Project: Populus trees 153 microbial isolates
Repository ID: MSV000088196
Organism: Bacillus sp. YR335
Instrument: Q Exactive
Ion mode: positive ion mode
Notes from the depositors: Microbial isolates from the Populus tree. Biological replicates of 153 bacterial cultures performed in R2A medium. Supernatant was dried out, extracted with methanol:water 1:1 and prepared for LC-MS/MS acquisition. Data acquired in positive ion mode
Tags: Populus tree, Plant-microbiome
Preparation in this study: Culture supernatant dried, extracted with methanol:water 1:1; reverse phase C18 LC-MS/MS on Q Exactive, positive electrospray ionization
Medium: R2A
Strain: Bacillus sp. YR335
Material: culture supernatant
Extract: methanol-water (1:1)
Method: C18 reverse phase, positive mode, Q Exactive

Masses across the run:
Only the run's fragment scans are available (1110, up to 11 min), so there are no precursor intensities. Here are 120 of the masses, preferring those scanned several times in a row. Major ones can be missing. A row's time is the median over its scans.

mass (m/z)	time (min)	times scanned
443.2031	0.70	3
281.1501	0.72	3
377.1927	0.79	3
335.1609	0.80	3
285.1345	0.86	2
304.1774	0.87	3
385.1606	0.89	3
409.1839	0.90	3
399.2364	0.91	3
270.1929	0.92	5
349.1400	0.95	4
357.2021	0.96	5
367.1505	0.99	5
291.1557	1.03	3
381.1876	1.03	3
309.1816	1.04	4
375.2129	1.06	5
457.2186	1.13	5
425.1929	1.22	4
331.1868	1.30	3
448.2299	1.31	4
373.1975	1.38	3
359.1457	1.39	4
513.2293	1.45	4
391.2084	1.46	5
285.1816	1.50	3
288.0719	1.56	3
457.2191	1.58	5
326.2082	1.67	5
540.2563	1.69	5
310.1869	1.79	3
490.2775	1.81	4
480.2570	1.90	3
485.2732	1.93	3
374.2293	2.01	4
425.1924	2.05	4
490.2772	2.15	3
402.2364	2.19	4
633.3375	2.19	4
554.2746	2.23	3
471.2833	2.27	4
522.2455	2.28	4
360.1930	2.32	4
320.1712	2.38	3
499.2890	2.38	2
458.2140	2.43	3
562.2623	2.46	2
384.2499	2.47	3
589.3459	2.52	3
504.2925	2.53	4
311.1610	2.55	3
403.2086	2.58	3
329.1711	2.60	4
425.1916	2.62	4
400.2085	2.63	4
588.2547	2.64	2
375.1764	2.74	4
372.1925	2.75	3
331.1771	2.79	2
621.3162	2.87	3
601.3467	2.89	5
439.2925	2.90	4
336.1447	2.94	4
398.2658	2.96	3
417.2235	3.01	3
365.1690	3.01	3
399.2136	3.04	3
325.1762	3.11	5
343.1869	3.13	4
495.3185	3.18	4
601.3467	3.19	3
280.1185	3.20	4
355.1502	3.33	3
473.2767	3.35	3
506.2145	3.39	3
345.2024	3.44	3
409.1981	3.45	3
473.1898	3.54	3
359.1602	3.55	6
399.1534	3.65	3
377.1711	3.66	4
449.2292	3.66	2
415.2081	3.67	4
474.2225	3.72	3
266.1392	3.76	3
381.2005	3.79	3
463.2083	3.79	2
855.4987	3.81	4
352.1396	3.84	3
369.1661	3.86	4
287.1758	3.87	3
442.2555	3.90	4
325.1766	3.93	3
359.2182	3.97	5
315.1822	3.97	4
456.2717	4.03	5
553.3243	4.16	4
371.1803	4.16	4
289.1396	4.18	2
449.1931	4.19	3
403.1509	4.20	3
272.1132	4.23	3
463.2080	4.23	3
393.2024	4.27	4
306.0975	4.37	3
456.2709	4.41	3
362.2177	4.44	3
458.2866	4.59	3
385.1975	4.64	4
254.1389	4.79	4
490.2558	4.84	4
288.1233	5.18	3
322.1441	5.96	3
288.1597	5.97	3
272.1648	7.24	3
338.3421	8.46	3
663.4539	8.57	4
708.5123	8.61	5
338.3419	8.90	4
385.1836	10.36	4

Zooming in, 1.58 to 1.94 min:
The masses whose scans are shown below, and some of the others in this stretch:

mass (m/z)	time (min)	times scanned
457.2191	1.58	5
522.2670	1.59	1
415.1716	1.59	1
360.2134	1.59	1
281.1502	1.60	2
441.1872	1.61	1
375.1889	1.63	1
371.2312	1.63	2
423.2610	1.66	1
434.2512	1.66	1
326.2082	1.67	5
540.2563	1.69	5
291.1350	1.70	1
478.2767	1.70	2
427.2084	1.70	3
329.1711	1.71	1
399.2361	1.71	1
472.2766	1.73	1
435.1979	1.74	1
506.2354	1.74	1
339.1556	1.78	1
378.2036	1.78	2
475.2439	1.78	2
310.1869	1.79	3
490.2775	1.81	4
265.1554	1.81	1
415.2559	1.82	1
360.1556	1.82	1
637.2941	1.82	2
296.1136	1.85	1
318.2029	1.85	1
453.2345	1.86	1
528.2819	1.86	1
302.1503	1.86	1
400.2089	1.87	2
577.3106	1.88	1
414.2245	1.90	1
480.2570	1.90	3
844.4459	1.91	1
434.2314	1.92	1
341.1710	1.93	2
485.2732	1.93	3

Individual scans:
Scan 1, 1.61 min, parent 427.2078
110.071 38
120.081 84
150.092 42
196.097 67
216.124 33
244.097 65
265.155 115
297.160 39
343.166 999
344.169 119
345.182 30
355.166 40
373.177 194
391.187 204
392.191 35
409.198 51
Ion C20H31N2O8+, likely [M+H]+ of C20H30N2O8; structure open.
Peaks:
- 150.092 C9H12NO+
- 196.097 C10H14NO3+
- 265.155 C14H21N2O3+ (C6H10O5 lost)
- 343.166 C19H23N2O4+
- 355.166 C20H23N2O4+
- 373.177 C20H25N2O5+ (3 H2O lost)
- 391.187 C20H27N2O6+ (2 H2O lost)
- 409.198 C20H29N2O7+ (H2O lost)

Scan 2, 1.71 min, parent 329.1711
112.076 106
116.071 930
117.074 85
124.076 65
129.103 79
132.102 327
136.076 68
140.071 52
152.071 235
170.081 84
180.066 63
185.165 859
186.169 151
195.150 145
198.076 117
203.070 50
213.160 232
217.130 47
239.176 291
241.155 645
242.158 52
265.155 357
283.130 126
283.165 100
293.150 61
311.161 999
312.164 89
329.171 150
Ion C15H25N2O6+, likely [M+H]+ of C15H24N2O6; structure open.
Peaks:
- 112.076 C6H10NO+
- 116.071 C5H10NO2+
- 124.076 C7H10NO+
- 129.103 C6H13N2O+
- 132.102 C6H14NO2+ (C9H11NO4 lost)
- 136.076 C8H10NO+ (C7H15NO5 lost)
- 140.071 C7H10NO2+ (C8H15NO4 lost)
- 152.071 C8H10NO2+ (C7H15NO4 lost)
- 170.081 C8H12NO3+ (C7H13NO3 lost)
- 180.066 C9H10NO3+ (C6H15NO3 lost)
- 185.165 C10H21N2O+ (C5H4O5 lost)
- 195.150 C11H19N2O+ (C4H6O5 lost)
- 198.076 C9H12NO4+ (C6H13NO2 lost)
- 203.070 C12H11O3+
- 213.160 C11H21N2O2+ (C4H4O4 lost)
- 239.176 C13H23N2O2+ (C2H2O4 lost)
- 241.155 C12H21N2O3+ (C3H4O3 lost)
- 265.155 C14H21N2O3+ (CH2O2 + H2O lost)
- 283.130 C13H19N2O5+ (C2H6O lost)
- 283.165 C14H23N2O4+ (CH2O2 lost)
- 293.150 C15H21N2O4+ (2 H2O lost)
- 311.161 C15H23N2O5+ (H2O lost)
- 329.171 C15H25N2O6+ precursor

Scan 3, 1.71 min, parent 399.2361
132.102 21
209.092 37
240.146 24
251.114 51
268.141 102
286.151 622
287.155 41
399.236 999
Ion C17H31N6O5+, likely [M+H]+ of C17H30N6O5; structure open.
Peaks:
- 209.092 C10H13N2O3+ (C7H18N4O2 lost)
- 251.114 C11H15N4O3+ (C6H16N2O2 lost)
- 268.141 C11H18N5O3+ (C6H13NO2 lost)
- 286.151 C11H20N5O4+ (C6H11NO lost)
- 399.236 C17H31N6O5+ precursor

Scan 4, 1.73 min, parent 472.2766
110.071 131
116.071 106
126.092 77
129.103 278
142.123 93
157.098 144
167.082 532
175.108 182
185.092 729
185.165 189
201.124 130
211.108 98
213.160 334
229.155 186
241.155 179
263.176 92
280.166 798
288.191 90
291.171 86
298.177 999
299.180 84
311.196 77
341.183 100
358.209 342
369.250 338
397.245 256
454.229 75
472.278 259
Ion C21H38N5O7+, likely [M+H]+ of C21H37N5O7; structure open.
Peaks:
- 110.071 C5H8N3+
- 116.071 C5H10NO2+
- 126.092 C7H12NO+
- 129.103 C6H13N2O+
- 142.123 C8H16NO+
- 157.098 C7H13N2O2+
- 167.082 C8H11N2O2+
- 175.108 C7H15N2O3+
- 185.092 C8H13N2O3+
- 185.165 C10H21N2O+
- 201.124 C9H17N2O3+
- 211.108 C10H15N2O3+
- 213.160 C11H21N2O2+
- 229.155 C11H21N2O3+
- 241.155 C12H21N2O3+
- 263.176 C15H23N2O2+
- 280.166 C14H22N3O3+ (C7H16N2O4 lost)
- 288.191 C13H26N3O4+ (C8H12N2O3 lost)
- 291.171 C16H23N2O3+ (C5H15N3O4 lost)
- 298.177 C14H24N3O4+ (C7H14N2O3 lost)
- 311.196 C16H27N2O4+ (C5H11N3O3 lost)
- 341.183 C15H25N4O5+ (C6H13NO2 lost)
- 358.209 C15H28N5O5+ (C6H10O2 lost)
- 369.250 C18H33N4O4+ (C3H5NO3 lost)
- 397.245 C19H33N4O5+ (C2H5NO2 lost)
- 472.278 C21H38N5O7+ precursor

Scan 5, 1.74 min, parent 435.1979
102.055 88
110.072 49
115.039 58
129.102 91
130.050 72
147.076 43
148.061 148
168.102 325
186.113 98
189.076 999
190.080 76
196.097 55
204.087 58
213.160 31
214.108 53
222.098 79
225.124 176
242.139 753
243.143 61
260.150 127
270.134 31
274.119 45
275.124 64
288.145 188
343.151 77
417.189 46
Ion C18H31N2O10+, likely [M+H]+ of C18H30N2O10; structure open.
Peaks:
- 102.055 C4H8NO2+
- 115.039 C5H7O3+
- 129.102 C6H13N2O+
- 130.050 C5H8NO3+
- 147.076 C5H11N2O3+
- 148.061 C5H10NO4+
- 168.102 C9H14NO2+
- 186.113 C9H16NO3+
- 189.076 C8H13O5+
- 196.097 C10H14NO3+
- 204.087 C8H14NO5+
- 214.108 C10H16NO4+
- 222.098 C8H16NO6+
- 225.124 C11H17N2O3+
- 242.139 C12H20NO4+ (C6H11NO6 lost)
- 260.150 C12H22NO5+ (C6H9NO5 lost)
- 275.124 C11H19N2O6+ (C7H12O4 lost)
- 288.145 C13H22NO6+ (C5H9NO4 lost)
- 343.151 C15H23N2O7+ (C3H8O3 lost)
- 417.189 C18H29N2O9+ (H2O lost)

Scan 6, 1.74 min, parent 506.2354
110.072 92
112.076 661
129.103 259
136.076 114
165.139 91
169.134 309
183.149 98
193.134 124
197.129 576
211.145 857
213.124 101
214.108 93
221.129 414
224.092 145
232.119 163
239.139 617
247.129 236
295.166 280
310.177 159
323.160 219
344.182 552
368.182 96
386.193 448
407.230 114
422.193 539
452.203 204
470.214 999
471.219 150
Ion C21H36N3O11+, likely [M+H]+ of C21H35N3O11; structure open.
Peaks:
- 110.072 C5H8N3+
- 112.076 C6H10NO+
- 129.103 C6H13N2O+
- 136.076 C8H10NO+
- 165.139 C10H17N2+
- 169.134 C9H17N2O+
- 183.149 C10H19N2O+
- 193.134 C11H17N2O+
- 197.129 C10H17N2O2+
- 211.145 C11H19N2O2+
- 213.124 C10H17N2O3+
- 214.108 C10H16NO4+
- 221.129 C12H17N2O2+
- 224.092 C11H14NO4+
- 232.119 C10H18NO5+
- 239.139 C12H19N2O3+
- 247.129 C10H19N2O5+
- 295.166 C15H23N2O4+
- 310.177 C15H24N3O4+ (C6H12O7 lost)
- 323.160 C16H23N2O5+ (C5H13NO6 lost)
- 344.182 C15H26N3O6+ (C6H10O5 lost)
- 368.182 C17H26N3O6+ (C4H10O5 lost)
- 386.193 C17H28N3O7+ (C4H8O4 lost)
- 422.193 C20H28N3O7+
- 452.203 C21H30N3O8+ (3 H2O lost)
- 470.214 C21H32N3O9+ (2 H2O lost)

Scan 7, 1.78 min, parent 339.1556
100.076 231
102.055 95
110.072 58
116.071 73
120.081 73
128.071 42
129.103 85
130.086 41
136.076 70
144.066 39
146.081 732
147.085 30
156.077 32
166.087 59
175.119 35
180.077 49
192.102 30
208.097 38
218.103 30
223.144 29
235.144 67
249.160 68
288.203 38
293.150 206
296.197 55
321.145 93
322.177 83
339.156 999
Ion C16H23N2O6+, likely [M+H]+ of C16H22N2O6; structure open. Likely class: Carboxylic acids and derivatives.
Peaks:
- 100.076 C5H10NO+
- 102.055 C4H8NO2+
- 116.071 C5H10NO2+
- 128.071 C6H10NO2+
- 129.103 C6H13N2O+
- 130.086 C6H12NO2+
- 136.076 C8H10NO+
- 144.066 C6H10NO3+ (C10H13NO3 lost)
- 146.081 C6H12NO3+ (C10H11NO3 lost)
- 166.087 C9H12NO2+ (C7H11NO4 lost)
- 192.102 C11H14NO2+ (C5H9NO4 lost)
- 208.097 C11H14NO3+ (C5H9NO3 lost)
- 218.103 C9H16NO5+ (C7H7NO lost)
- 235.144 C13H19N2O2+ (C3H4O4 lost)
- 249.160 C14H21N2O2+ (C2H2O4 lost)
- 293.150 C15H21N2O4+ (CH2O2 lost)
- 321.145 C16H21N2O5+ (H2O lost)
- 339.156 C16H23N2O6+ precursor

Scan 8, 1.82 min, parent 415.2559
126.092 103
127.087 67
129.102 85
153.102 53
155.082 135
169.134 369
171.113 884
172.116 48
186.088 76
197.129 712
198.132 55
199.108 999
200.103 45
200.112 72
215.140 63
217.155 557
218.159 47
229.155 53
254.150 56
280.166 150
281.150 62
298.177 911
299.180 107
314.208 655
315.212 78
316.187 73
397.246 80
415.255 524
Ion C19H35N4O6+, likely [M+H]+ of C19H34N4O6; structure open. Likely class: Polypeptides.
Candidates for C19H34N4O6 [M+H]+, with the chance of each:
- CC(C)C(NC(=O)C(NC(=O)C1CCCN1C(=O)C(N)C(C)O)C(C)C)C(=O)O (in silico) (18%)
- other (82%)
Peaks:
- 126.092 C7H12NO+
- 127.087 C6H11N2O+
- 129.102 C6H13N2O+
- 153.102 C8H13N2O+
- 155.082 C7H11N2O2+
- 169.134 C9H17N2O+
- 171.113 C8H15N2O2+
- 186.088 C7H12N3O3+
- 197.129 C10H17N2O2+
- 199.108 C9H15N2O3+
- 200.103 C8H14N3O3+
- 215.140 C10H19N2O3+
- 217.155 C10H21N2O3+ (C9H14N2O3 lost)
- 229.155 C11H21N2O3+ (C8H14N2O3 lost)
- 254.150 C12H20N3O3+ (C7H15NO3 lost)
- 280.166 C14H22N3O3+ (C5H13NO3 lost)
- 281.150 C14H21N2O4+ (C5H14N2O2 lost)
- 298.177 C14H24N3O4+ (C5H11NO2 lost)
- 314.208 C15H28N3O4+ (C4H7NO2 lost)
- 316.187 C14H26N3O5+ (C5H9NO lost)
- 397.246 C19H33N4O5+ (H2O lost)
- 415.255 C19H35N4O6+ precursor

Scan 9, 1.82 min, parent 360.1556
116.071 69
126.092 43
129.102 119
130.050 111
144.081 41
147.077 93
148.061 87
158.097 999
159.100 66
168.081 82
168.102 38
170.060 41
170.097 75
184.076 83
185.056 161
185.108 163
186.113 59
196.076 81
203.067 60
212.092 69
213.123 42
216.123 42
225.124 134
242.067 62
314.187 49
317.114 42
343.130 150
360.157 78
Ion C18H22N3O5+, likely [M+H]+ of C18H21N3O5; structure open.
Candidates for C18H21N3O5 [M+H]+, with the chance of each:
- CC1NC(C(=O)NC(CCC(=O)O)C(=O)O)Cc2c1[nH]c1ccccc21 (in silico) (14%)
- other (86%)
Peaks:
- 116.071 C5H10NO2+
- 126.092 C7H12NO+
- 129.102 C6H13N2O+
- 130.050 C5H8NO3+
- 144.081 C10H10N+
- 147.077 C5H11N2O3+
- 148.061 C5H10NO4+
- 158.097 C11H12N+
- 168.081 C12H10N+ (C6H12N2O5 lost)
- 170.060 C11H8NO+ (C7H14N2O4 lost)
- 170.097 C12H12N+ (C6H10N2O5 lost)
- 184.076 C12H10NO+ (C6H12N2O4 lost)
- 185.056 C7H9N2O4+ (C11H13NO lost)
- 185.108 C12H13N2+ (C6H9NO5 lost)
- 196.076 C13H10NO+ (C5H12N2O4 lost)
- 203.067 C7H11N2O5+ (C11H11N lost)
- 212.092 C10H14NO4+ (C8H8N2O lost)
- 213.123 C10H17N2O3+ (C8H5NO2 lost)
- 216.123 C10H18NO4+ (C8H4N2O lost)
- 225.124 C11H17N2O3+ (C7H5NO2 lost)
- 317.114 C16H17N2O5+ (C2H5N lost)
- 343.130 C18H19N2O5+ (NH3 lost)
- 360.157 C18H22N3O5+ precursor

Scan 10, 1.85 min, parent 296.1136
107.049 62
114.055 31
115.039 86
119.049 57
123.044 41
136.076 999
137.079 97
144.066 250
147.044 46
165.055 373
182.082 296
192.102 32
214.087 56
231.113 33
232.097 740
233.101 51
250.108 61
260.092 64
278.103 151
Ion C14H18NO6+, likely [M+H]+ of C14H17NO6; structure open. Likely class: Carboxylic acids and derivatives.
Candidates for C14H17NO6 [M+H]+, with the chance of each:
- CC(CC(=O)O)C(=O)NC(Cc1ccc(O)cc1)C(=O)O (18%)
- O=C(O)CCCC(=O)NC(Cc1ccc(O)cc1)C(=O)O (in silico) (12%)
- other (70%)
Peaks:
- 107.049 C7H7O+ (C7H11NO5 lost)
- 115.039 C5H7O3+ (C9H11NO3 lost)
- 119.049 C8H7O+ (C6H11NO5 lost)
- 123.044 C7H7O2+ (C7H11NO4 lost)
- 136.076 C8H10NO+ (C6H8O5 lost)
- 144.066 C6H10NO3+ (C8H8O3 lost)
- 147.044 C9H7O2+ (C5H11NO4 lost)
- 165.055 C9H9O3+ (C5H9NO3 lost)
- 182.082 C9H12NO3+ (C5H6O3 lost)
- 214.087 C13H12NO2+
- 232.097 C13H14NO3+ (CH2O2 + H2O lost)
- 250.108 C13H16NO4+ (CH2O2 lost)
- 260.092 C14H14NO4+ (2 H2O lost)
- 278.103 C14H16NO5+ (H2O lost)

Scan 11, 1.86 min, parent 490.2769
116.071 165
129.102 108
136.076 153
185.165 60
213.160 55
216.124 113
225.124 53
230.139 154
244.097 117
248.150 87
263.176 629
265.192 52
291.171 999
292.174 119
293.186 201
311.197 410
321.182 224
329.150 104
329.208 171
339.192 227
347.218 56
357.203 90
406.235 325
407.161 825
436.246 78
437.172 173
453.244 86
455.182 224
Tentative composition C22H40N3O9+. A better scan would help confirm this.
Peaks:
- 116.071 C5H10NO2+
- 129.102 C6H13N2O+
- 136.076 C8H10NO+
- 185.165 C10H21N2O+
- 213.160 C11H21N2O2+
- 216.124 C10H18NO4+
- 225.124 C11H17N2O3+
- 230.139 C11H20NO4+
- 244.097 C14H14NO3+
- 248.150 C11H22NO5+
- 263.176 C15H23N2O2+
- 265.192 C15H25N2O2+
- 293.186 C16H25N2O3+ (C6H15NO6 lost)
- 311.197 C16H27N2O4+ (C6H13NO5 lost)
- 329.208 C16H29N2O5+ (C6H11NO4 lost)
- 339.192 C17H27N2O5+ (C5H13NO4 lost)
- 347.218 C16H31N2O6+ (C6H9NO3 lost)
- 357.203 C17H29N2O6+ (C5H11NO3 lost)
- 406.235 C21H32N3O5+
- 436.246 C22H34N3O6+ (3 H2O lost)

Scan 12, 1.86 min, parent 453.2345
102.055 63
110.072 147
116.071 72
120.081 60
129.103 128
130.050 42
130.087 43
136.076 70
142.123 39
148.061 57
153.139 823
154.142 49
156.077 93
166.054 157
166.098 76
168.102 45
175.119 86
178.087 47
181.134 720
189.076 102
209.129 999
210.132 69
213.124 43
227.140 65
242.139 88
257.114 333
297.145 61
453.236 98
Ion C21H33N4O7+, likely [M+H]+ of C21H32N4O7; structure open.
Peaks:
- 102.055 C4H8NO2+
- 110.072 C5H8N3+
- 116.071 C5H10NO2+
- 129.103 C6H13N2O+
- 130.050 C5H8NO3+
- 130.087 C6H12NO2+
- 136.076 C8H10NO+
- 148.061 C5H10NO4+
- 153.139 C9H17N2+
- 156.077 C6H10N3O2+
- 166.098 C8H12N3O+
- 168.102 C9H14NO2+
- 175.119 C6H15N4O2+
- 178.087 C10H12NO2+
- 181.134 C10H17N2O+
- 189.076 C8H13O5+
- 209.129 C11H17N2O2+
- 213.124 C10H17N2O3+
- 227.140 C11H19N2O3+
- 242.139 C12H20NO4+
- 257.114 C11H17N2O5+ (C10H16N2O2 lost)
- 297.145 C14H21N2O5+ (C7H12N2O2 lost)
- 453.236 C21H33N4O7+ precursor

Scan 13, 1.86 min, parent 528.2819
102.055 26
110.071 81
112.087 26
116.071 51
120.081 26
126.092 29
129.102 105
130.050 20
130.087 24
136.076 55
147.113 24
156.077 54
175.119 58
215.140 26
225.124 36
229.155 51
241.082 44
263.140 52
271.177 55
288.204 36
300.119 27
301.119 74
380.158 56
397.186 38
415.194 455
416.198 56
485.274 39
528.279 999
Tentative composition C25H39N5NaO6+.
Peaks:
- 102.055 C4H8NO2+
- 110.071 C5H8N3+
- 112.087 C5H10N3+
- 116.071 C5H10NO2+
- 126.092 C7H12NO+
- 129.102 C6H13N2O+
- 130.050 C5H8NO3+
- 130.087 C6H12NO2+
- 136.076 C8H10NO+
- 147.113 C6H15N2O2+
- 156.077 C6H10N3O2+
- 175.119 C6H15N4O2+
- 215.140 C10H19N2O3+
- 225.124 C11H17N2O3+
- 229.155 C11H21N2O3+
- 241.082 C10H13N2O5+
- 263.140 C14H19N2O3+
- 271.177 C12H23N4O3+
- 300.119 C12H18N3O6+
- 301.119 C16H17N2O4+
- 415.194 C19H28N4NaO5+ (C6H11NO lost)
- 485.274 C24H38N4NaO5+ (HNCO lost)
- 528.279 C25H39N5NaO6+ precursor

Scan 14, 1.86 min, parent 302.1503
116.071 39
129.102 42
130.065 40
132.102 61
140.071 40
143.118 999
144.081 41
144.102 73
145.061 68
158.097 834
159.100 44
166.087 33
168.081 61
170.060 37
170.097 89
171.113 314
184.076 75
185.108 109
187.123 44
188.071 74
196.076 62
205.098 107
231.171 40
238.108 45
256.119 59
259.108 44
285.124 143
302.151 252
Ion C16H20N3O3+, likely [M+H]+ of C16H19N3O3; structure open.
Candidates for C16H19N3O3 [M+H]+, with the chance of each:
- CC(NC(=O)C1Cc2c([nH]c3ccccc23)C(C)N1)C(=O)O (in silico) (16%)
- other (84%)
Peaks:
- 129.102 C6H13N2O+ (C10H7NO2 lost)
- 132.102 C6H14NO2+ (C10H6N2O lost)
- 140.071 C7H10NO2+ (C9H10N2O lost)
- 143.118 C7H15N2O+ (C9H5NO2 lost)
- 144.081 C10H10N+ (C6H10N2O3 lost)
- 144.102 C7H14NO2+ (C9H6N2O lost)
- 145.061 C5H9N2O3+ (C11H11N lost)
- 158.097 C11H12N+ (C5H8N2O3 lost)
- 168.081 C12H10N+ (C4H10N2O3 lost)
- 170.097 C12H12N+ (C4H8N2O3 lost)
- 171.113 C8H15N2O2+ (C8H5NO lost)
- 184.076 C12H10NO+ (C4H10N2O2 lost)
- 185.108 C12H13N2+ (C4H7NO3 lost)
- 187.123 C12H15N2+ (C4H5NO3 lost)
- 188.071 C11H10NO2+ (C5H10N2O lost)
- 196.076 C13H10NO+ (C3H10N2O2 lost)
- 205.098 C11H13N2O2+ (C5H7NO lost)
- 259.108 C14H15N2O3+ (C2H5N lost)
- 285.124 C16H17N2O3+ (NH3 lost)
- 302.151 C16H20N3O3+ precursor

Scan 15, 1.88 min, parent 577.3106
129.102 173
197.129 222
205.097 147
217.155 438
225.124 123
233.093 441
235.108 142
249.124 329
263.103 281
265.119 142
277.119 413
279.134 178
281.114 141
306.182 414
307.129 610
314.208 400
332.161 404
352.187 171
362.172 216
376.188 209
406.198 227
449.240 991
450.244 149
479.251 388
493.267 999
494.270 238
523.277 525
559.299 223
Fragments with one fitting formula: 129.102 C6H13N2O+. Formula candidates: C30H45N2O9+, score 0.37. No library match.

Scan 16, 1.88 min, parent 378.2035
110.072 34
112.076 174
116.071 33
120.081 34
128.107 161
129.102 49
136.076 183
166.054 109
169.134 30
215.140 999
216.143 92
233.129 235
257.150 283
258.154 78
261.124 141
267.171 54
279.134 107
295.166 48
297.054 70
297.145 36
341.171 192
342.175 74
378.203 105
Tentatively Tyr-Pro-Val, CC(C)C(NC(=O)C1CCCN1C(=O)C(N)Cc1ccc(O)cc1)C(=O)O or a related isomer (C19H27N3O5, [M+H]+).
Candidates for C19H27N3O5 [M+H]+, with the chance of each:
- Tyr-Pro-Val, CC(C)C(NC(=O)C1CCCN1C(=O)C(N)Cc1ccc(O)cc1)C(=O)O (14%)
- other (86%)
Peaks:
- 112.076 C6H10NO+
- 128.107 C7H14NO+
- 129.102 C6H13N2O+
- 136.076 C8H10NO+
- 166.054 C11H6N2+•
- 215.140 C10H19N2O3+ (C9H9NO2 lost)
- 233.129 C13H17N2O2+ (C6H11NO3 lost)
- 257.150 C12H21N2O4+ (C7H7NO lost)
- 261.124 C14H17N2O3+ (C5H11NO2 lost)
- 267.171 C14H23N2O3+ (C5H5NO2 lost)
- 279.134 C14H19N2O4+ (C5H9NO lost)
- 295.166 C15H23N2O4+ (C4H5NO lost)
- 378.203 C19H28N3O5+ precursor

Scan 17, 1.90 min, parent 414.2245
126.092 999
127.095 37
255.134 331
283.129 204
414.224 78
Fragments with one fitting formula: 126.092 C7H12NO+. Formula candidates: C19H32N3O7+, score 0.28. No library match.

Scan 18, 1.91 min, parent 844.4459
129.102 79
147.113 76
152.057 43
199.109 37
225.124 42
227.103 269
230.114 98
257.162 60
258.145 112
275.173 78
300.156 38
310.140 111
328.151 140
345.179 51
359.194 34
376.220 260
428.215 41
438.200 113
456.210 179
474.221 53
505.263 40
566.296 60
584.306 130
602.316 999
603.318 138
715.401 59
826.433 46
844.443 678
Tentative composition C36H62N9O14+.
Peaks:
- 129.102 C6H13N2O+
- 147.113 C6H15N2O2+
- 152.057 C5H6N5O+
- 225.124 C11H17N2O3+
- 257.162 C11H21N4O3+
- 258.145 C11H20N3O4+
- 345.179 C15H21N8O2+
- 826.433 C36H60N9O13+ (H2O lost)
- 844.443 C36H62N9O14+ precursor

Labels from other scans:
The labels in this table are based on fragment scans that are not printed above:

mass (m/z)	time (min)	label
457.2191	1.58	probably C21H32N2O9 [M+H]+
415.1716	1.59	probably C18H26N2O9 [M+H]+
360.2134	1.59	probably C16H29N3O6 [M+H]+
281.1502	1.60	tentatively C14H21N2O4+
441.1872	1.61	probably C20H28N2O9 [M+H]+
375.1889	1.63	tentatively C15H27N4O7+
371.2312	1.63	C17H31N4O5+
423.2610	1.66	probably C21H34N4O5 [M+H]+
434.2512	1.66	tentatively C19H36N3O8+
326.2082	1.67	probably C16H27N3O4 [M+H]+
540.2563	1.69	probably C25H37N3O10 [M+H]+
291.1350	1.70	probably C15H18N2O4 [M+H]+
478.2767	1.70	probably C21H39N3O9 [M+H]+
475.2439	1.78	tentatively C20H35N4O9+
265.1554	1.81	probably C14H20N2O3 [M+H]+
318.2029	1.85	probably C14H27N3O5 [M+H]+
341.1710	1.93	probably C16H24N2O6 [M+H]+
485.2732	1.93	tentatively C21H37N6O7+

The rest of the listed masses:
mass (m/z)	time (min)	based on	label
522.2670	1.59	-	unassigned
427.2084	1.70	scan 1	probably C20H30N2O8 [M+H]+
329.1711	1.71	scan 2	probably C15H24N2O6 [M+H]+
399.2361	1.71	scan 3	probably C17H30N6O5 [M+H]+
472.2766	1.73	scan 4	probably C21H37N5O7 [M+H]+
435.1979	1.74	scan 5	probably C18H30N2O10 [M+H]+
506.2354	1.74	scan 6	probably C21H35N3O11 [M+H]+
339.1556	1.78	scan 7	probably C16H22N2O6 [M+H]+
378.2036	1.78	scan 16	tentatively Tyr-Pro-Val or an isomer, C19H27N3O5 [M+H]+
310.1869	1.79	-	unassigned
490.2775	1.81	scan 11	tentatively C22H40N3O9+
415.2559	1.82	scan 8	probably C19H34N4O6 [M+H]+
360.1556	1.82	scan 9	probably C18H21N3O5 [M+H]+
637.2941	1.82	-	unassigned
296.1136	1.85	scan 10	probably C14H17NO6 [M+H]+
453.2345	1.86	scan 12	probably C21H32N4O7 [M+H]+
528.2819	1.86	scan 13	tentatively C25H39N5NaO6+
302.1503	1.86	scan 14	probably C16H19N3O3 [M+H]+
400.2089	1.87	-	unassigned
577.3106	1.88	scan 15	unassigned
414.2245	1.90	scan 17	unassigned
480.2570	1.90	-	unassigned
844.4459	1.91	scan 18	tentatively C36H62N9O14+
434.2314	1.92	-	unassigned